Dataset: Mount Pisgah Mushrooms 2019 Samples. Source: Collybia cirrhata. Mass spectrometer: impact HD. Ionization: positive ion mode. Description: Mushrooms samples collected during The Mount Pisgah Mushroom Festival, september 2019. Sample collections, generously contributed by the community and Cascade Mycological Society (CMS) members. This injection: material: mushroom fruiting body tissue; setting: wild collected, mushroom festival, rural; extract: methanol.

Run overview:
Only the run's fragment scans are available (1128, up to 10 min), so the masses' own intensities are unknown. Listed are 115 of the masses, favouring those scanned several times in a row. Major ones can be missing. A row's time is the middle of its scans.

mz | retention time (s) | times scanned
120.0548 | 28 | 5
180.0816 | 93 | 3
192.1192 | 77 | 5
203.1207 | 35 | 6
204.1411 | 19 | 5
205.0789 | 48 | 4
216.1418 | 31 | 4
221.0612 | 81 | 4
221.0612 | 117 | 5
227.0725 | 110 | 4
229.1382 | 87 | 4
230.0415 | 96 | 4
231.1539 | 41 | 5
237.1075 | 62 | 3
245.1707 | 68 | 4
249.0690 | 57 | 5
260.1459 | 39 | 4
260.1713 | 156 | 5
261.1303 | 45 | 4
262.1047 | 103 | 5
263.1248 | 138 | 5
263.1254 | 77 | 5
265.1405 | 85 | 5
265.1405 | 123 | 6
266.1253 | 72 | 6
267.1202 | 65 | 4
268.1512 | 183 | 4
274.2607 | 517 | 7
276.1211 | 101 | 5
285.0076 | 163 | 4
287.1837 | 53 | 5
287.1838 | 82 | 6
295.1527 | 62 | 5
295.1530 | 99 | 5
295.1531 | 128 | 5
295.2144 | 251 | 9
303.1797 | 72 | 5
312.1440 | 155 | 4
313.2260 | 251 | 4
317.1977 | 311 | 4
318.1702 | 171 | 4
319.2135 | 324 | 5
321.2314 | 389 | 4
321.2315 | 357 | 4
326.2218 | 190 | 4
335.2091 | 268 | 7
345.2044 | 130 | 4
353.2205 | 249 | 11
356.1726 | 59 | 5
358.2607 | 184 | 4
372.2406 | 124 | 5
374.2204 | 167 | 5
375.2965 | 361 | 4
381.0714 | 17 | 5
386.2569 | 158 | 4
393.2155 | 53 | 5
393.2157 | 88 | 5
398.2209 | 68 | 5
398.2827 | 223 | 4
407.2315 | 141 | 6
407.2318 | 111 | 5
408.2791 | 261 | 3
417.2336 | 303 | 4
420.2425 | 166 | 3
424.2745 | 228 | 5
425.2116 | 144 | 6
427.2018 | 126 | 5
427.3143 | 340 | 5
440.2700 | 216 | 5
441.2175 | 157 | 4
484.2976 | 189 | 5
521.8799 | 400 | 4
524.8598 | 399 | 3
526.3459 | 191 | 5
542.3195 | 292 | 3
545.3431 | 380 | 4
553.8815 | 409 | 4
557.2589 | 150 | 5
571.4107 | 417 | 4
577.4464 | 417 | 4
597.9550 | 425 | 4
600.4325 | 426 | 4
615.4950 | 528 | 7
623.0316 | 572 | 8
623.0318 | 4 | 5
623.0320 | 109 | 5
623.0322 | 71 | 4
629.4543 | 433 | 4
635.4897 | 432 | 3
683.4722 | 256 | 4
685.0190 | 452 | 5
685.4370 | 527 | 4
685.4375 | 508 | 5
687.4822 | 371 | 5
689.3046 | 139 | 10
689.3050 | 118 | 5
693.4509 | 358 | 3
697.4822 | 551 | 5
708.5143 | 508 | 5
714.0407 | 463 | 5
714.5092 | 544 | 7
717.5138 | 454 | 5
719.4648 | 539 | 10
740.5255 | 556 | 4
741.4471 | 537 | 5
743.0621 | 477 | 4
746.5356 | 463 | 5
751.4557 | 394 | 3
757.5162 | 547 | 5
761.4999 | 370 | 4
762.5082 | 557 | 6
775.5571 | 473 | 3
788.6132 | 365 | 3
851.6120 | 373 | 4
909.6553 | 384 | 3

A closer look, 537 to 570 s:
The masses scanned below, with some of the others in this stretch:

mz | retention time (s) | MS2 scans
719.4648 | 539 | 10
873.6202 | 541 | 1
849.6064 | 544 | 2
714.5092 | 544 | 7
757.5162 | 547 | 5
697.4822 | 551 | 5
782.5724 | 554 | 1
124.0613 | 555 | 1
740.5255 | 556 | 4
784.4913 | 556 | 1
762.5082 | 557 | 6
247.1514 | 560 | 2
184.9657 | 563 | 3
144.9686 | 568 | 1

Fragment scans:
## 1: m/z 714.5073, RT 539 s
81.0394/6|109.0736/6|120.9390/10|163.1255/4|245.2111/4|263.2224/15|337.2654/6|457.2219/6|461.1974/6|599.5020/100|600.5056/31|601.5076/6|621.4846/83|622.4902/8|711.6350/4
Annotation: Tentative composition C39H73NO8P+. Likely class: Glycerophospholipids. Another ion of the same compound would help confirm this.
Peak formulas, by exact mass:
245.2111 = C14H29O3+
263.2224 = C14H31O4+
621.4846 = C34H70O7P+

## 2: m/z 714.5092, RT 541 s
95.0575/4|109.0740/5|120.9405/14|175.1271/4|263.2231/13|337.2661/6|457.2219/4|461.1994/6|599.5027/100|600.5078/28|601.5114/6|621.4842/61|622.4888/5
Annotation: Tentative composition C39H73NO8P+. A better scan would help confirm this.
Peak formulas, by exact mass:
263.2231 = C14H31O4+
621.4842 = C34H70O7P+

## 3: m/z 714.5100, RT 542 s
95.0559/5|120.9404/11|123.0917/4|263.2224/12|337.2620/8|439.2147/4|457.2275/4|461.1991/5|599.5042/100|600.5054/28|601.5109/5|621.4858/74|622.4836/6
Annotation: Tentative composition C39H73NO8P+. A better scan would help confirm this.
Peak formulas, by exact mass:
263.2224 = C14H31O4+
621.4858 = C34H70O7P+
622.4836 = C33H69NO7P+

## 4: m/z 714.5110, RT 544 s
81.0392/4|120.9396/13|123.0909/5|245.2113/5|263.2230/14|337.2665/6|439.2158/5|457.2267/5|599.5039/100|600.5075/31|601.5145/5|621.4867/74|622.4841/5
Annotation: Tentative composition C39H73NO8P+. A better scan would help confirm this.
Peak formulas, by exact mass:
245.2113 = C14H29O3+
263.2230 = C14H31O4+
621.4867 = C34H70O7P+

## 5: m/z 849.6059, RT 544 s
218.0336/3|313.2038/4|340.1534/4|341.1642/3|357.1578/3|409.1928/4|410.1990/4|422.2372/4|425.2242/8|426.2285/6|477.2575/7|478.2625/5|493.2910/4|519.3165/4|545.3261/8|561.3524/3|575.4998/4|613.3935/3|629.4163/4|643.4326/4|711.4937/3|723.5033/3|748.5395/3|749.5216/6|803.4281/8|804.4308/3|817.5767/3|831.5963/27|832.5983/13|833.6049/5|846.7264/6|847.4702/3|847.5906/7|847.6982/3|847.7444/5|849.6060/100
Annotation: Precursor loses H2O to 831.5963, CH4O to 817.5767.

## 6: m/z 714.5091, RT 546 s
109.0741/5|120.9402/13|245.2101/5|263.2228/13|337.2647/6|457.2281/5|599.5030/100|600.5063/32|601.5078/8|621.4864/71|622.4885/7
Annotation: Tentative composition C39H73NO8P+. A better scan would help confirm this.
Peak formulas, by exact mass:
245.2101 = C14H29O3+
263.2228 = C14H31O4+
621.4864 = C34H70O7P+

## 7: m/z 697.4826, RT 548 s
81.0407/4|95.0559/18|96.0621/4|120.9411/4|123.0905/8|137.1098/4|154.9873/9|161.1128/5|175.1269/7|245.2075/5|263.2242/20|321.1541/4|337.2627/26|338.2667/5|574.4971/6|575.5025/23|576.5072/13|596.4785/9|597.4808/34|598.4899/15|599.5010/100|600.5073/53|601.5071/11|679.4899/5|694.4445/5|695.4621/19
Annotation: Ion C39H70O8P+, likely [M+H]+ of C39H69O8P; structure open.

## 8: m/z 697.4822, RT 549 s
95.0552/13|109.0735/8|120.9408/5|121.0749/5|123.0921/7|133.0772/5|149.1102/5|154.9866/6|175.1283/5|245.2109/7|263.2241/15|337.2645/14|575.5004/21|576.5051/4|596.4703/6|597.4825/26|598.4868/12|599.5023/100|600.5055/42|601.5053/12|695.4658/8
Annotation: Ion C39H70O8P+, likely [M+H]+ of C39H69O8P; structure open. Likely class: Glycerophospholipids.
Peak formulas, by exact mass:
245.2109 = C14H29O3+
575.5004 = C37H67O4+
599.5023 = C39H67O4+

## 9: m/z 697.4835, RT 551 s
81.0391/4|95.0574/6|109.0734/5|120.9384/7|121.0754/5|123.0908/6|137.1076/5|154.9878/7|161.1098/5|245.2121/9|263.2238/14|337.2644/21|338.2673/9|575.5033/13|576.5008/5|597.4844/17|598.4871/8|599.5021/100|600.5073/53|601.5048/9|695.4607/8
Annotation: Ion C39H70O8P+, likely [M+H]+ of C39H69O8P; structure open. Likely class: Glycerophospholipids.
Peak formulas, by exact mass:
245.2121 = C14H29O3+
575.5033 = C37H67O4+
599.5021 = C39H67O4+

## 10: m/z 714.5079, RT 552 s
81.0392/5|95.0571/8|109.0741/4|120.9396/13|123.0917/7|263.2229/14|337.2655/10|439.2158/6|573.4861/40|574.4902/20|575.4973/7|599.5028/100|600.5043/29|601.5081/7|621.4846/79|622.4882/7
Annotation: [M+H]+ of PE 34:3, C39H72NO8P (rule-based lipid annotation).
Peak formulas, by exact mass:
263.2229 = C14H31O4+
573.4861 = C37H65O4+
621.4846 = C34H70O7P+

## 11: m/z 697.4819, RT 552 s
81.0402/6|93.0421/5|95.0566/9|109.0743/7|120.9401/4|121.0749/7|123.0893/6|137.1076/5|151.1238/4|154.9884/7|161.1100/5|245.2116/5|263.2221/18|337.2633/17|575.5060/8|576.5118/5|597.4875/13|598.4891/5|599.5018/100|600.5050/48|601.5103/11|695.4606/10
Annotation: Ion C39H70O8P+, likely [M+H]+ of C39H69O8P; structure open. Likely class: Glycerophospholipids.
Peak formulas, by exact mass:
154.9884 = C6H4O3P+
245.2116 = C14H29O3+
263.2221 = C14H31O4+
575.5060 = C37H67O4+
597.4875 = C39H65O4+
599.5018 = C39H67O4+

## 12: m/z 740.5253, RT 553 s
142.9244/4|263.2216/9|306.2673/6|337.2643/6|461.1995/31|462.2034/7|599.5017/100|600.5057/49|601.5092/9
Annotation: PE 36:4, C41H74NO8P, [M+H]+; phosphatidylethanolamine by its class-specific fragments.
Peak formulas, by exact mass:
263.2216 = C14H31O4+
599.5017 = C39H67O4+

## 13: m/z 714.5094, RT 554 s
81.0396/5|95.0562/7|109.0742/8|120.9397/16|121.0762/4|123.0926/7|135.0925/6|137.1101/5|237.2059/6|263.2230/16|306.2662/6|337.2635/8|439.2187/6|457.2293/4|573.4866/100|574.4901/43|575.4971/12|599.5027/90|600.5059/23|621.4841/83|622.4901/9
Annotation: PE 34:3, C39H72NO8P, [M+H]+; phosphatidylethanolamine by its class-specific fragments.
Peak formulas, by exact mass:
263.2230 = C14H31O4+
573.4866 = C37H65O4+
621.4841 = C34H70O7P+

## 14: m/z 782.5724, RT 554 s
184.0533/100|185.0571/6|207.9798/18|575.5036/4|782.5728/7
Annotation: Tentative composition C44H81NO8P+. Another ion of the same compound would help confirm this.

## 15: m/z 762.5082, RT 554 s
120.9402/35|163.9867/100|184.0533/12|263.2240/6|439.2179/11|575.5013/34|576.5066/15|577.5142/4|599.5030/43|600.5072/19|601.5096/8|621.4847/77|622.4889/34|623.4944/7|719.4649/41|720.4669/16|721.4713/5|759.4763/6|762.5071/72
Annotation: Elutes with scan 12, and the two masses fit one molecule, C41H74NO8P, as [M+H]+ there and [M+Na]+ here. Likely the lipid PE 36:4 (C41H74NO8P, [M+Na]+). Another ion of the same compound would help confirm this.
Peak formulas, by exact mass:
577.5142 = C35H70NaO4+
621.4847 = C39H66NaO4+
719.4649 = C39H69NaO8P+
762.5071 = C41H74NNaO8P+ (precursor)

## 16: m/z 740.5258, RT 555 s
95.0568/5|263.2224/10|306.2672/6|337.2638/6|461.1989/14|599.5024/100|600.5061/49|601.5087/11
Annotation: [M+H]+ of PE 36:4, C41H74NO8P (rule-based lipid annotation).
Peak formulas, by exact mass:
263.2224 = C14H31O4+
599.5024 = C39H67O4+

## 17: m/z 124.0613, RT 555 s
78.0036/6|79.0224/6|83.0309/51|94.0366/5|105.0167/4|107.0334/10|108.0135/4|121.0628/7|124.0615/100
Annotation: Tentative composition C3H10NO4+. A better scan would help confirm this.

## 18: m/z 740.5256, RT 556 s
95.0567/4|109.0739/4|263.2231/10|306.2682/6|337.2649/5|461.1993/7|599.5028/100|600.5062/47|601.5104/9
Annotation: [M+H]+ of PE 36:4, C41H74NO8P (rule-based lipid annotation).
Peak formulas, by exact mass:
263.2231 = C14H31O4+
599.5028 = C39H67O4+

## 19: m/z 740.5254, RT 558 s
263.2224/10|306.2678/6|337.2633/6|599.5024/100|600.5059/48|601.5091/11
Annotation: phosphatidylethanolamine; PE 36:4; C41H74NO8P; [M+H]+.
Peak formulas, by exact mass:
263.2224 = C14H31O4+
599.5024 = C39H67O4+

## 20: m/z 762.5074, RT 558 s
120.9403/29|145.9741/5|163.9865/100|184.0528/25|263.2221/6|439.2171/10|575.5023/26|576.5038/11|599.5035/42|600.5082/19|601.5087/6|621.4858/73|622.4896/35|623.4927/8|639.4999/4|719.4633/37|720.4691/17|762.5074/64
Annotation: Elutes with scan 12, and together they fit one molecule, C41H74NO8P, as [M+H]+ there and [M+Na]+ here. Likely the lipid PE 36:4 (C41H74NO8P, [M+Na]+). Another ion of the same compound would help confirm this.
Peak formulas, by exact mass:
263.2221 = C14H31O4+
719.4633 = C39H69NaO8P+
762.5074 = C41H74NNaO8P+ (precursor)

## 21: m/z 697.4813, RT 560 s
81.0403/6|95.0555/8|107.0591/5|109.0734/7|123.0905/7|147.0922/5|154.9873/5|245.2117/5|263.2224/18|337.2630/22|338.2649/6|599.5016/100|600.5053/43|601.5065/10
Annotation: Ion C39H70O8P+, likely [M+H]+ of C39H69O8P; structure open. Likely class: Glycerophospholipids.
Peak formulas, by exact mass:
245.2117 = C14H29O3+
263.2224 = C14H31O4+
599.5016 = C39H67O4+

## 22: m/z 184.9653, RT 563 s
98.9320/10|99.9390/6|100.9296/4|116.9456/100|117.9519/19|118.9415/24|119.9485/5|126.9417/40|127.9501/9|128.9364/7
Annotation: Reads as inorganic or metal-containing ion.

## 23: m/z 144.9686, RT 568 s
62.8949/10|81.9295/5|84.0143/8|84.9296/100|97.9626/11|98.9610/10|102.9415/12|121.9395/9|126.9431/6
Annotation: Reads as inorganic or metal-containing ion.

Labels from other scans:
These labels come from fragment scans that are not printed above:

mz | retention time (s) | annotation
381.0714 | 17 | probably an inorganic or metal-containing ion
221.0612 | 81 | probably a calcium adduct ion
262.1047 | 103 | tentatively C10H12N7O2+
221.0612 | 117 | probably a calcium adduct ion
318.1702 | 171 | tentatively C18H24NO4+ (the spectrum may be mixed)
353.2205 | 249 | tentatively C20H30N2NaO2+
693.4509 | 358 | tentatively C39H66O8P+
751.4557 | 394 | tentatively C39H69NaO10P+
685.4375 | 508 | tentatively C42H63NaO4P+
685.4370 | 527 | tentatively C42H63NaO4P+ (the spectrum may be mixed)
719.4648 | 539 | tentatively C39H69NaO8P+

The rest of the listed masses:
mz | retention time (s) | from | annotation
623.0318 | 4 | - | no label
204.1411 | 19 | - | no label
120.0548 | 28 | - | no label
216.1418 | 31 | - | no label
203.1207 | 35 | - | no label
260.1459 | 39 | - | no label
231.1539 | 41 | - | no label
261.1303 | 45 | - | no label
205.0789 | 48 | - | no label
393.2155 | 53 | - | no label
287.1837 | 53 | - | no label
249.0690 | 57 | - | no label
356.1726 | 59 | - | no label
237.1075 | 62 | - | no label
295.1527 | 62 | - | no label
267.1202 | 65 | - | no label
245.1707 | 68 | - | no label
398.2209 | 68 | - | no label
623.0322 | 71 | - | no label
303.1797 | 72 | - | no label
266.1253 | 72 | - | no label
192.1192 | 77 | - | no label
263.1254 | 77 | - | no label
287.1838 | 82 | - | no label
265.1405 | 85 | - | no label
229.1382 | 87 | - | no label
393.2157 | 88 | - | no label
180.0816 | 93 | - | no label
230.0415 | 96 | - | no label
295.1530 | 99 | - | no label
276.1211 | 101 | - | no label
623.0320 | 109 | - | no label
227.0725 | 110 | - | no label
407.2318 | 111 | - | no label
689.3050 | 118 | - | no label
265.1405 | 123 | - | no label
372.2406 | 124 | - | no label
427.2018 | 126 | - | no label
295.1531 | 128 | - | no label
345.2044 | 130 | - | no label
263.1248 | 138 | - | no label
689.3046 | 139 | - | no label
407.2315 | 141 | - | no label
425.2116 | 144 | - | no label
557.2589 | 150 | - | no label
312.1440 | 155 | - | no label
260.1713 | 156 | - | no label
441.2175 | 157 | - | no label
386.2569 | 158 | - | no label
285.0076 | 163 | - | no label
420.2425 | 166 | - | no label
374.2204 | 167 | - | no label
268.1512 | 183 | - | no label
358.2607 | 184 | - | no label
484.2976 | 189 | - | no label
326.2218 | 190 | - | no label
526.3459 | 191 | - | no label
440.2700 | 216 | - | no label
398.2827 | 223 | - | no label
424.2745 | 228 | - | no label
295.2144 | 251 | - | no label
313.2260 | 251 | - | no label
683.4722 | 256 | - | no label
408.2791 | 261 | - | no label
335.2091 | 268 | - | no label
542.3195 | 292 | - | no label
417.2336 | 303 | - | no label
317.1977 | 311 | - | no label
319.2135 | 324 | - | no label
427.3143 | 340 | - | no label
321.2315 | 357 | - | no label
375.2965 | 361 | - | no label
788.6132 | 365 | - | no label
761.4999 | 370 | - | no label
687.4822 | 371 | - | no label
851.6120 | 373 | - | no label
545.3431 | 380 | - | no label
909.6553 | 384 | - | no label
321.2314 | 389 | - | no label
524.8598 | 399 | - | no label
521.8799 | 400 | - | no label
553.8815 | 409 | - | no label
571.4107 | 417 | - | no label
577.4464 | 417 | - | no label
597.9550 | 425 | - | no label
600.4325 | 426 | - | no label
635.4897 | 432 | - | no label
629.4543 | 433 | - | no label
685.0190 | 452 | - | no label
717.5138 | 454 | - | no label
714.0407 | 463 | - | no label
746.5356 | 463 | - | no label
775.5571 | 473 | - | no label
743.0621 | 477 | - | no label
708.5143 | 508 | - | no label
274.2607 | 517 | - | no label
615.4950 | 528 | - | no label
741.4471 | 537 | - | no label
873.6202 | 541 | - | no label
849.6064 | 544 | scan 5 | no label
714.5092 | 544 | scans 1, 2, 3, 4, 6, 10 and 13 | PE 34:3, C39H72NO8P [M+H]+
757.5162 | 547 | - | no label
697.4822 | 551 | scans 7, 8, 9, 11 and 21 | probably C39H69O8P [M+H]+
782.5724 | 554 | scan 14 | tentatively C44H81NO8P+
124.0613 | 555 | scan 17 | tentatively C3H10NO4+
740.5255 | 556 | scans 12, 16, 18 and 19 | PE 36:4, C41H74NO8P [M+H]+
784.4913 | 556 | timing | probably [M+2Na-H]+ of the molecule that gives 740.5255 (PE 36:4)
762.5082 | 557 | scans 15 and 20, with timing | probably [M+Na]+ of the molecule that gives 740.5255 (PE 36:4)
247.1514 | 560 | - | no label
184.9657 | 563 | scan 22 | probably an inorganic or metal-containing ion
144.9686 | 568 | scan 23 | probably an inorganic or metal-containing ion
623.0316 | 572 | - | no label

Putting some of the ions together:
- At 556 s, 3 masses probably come from one molecule, PE 36:4 (C41H74NO8P): 740.5255 [M+H]+, 762.5082 [M+Na]+ and 784.4913 [M+2Na-H]+.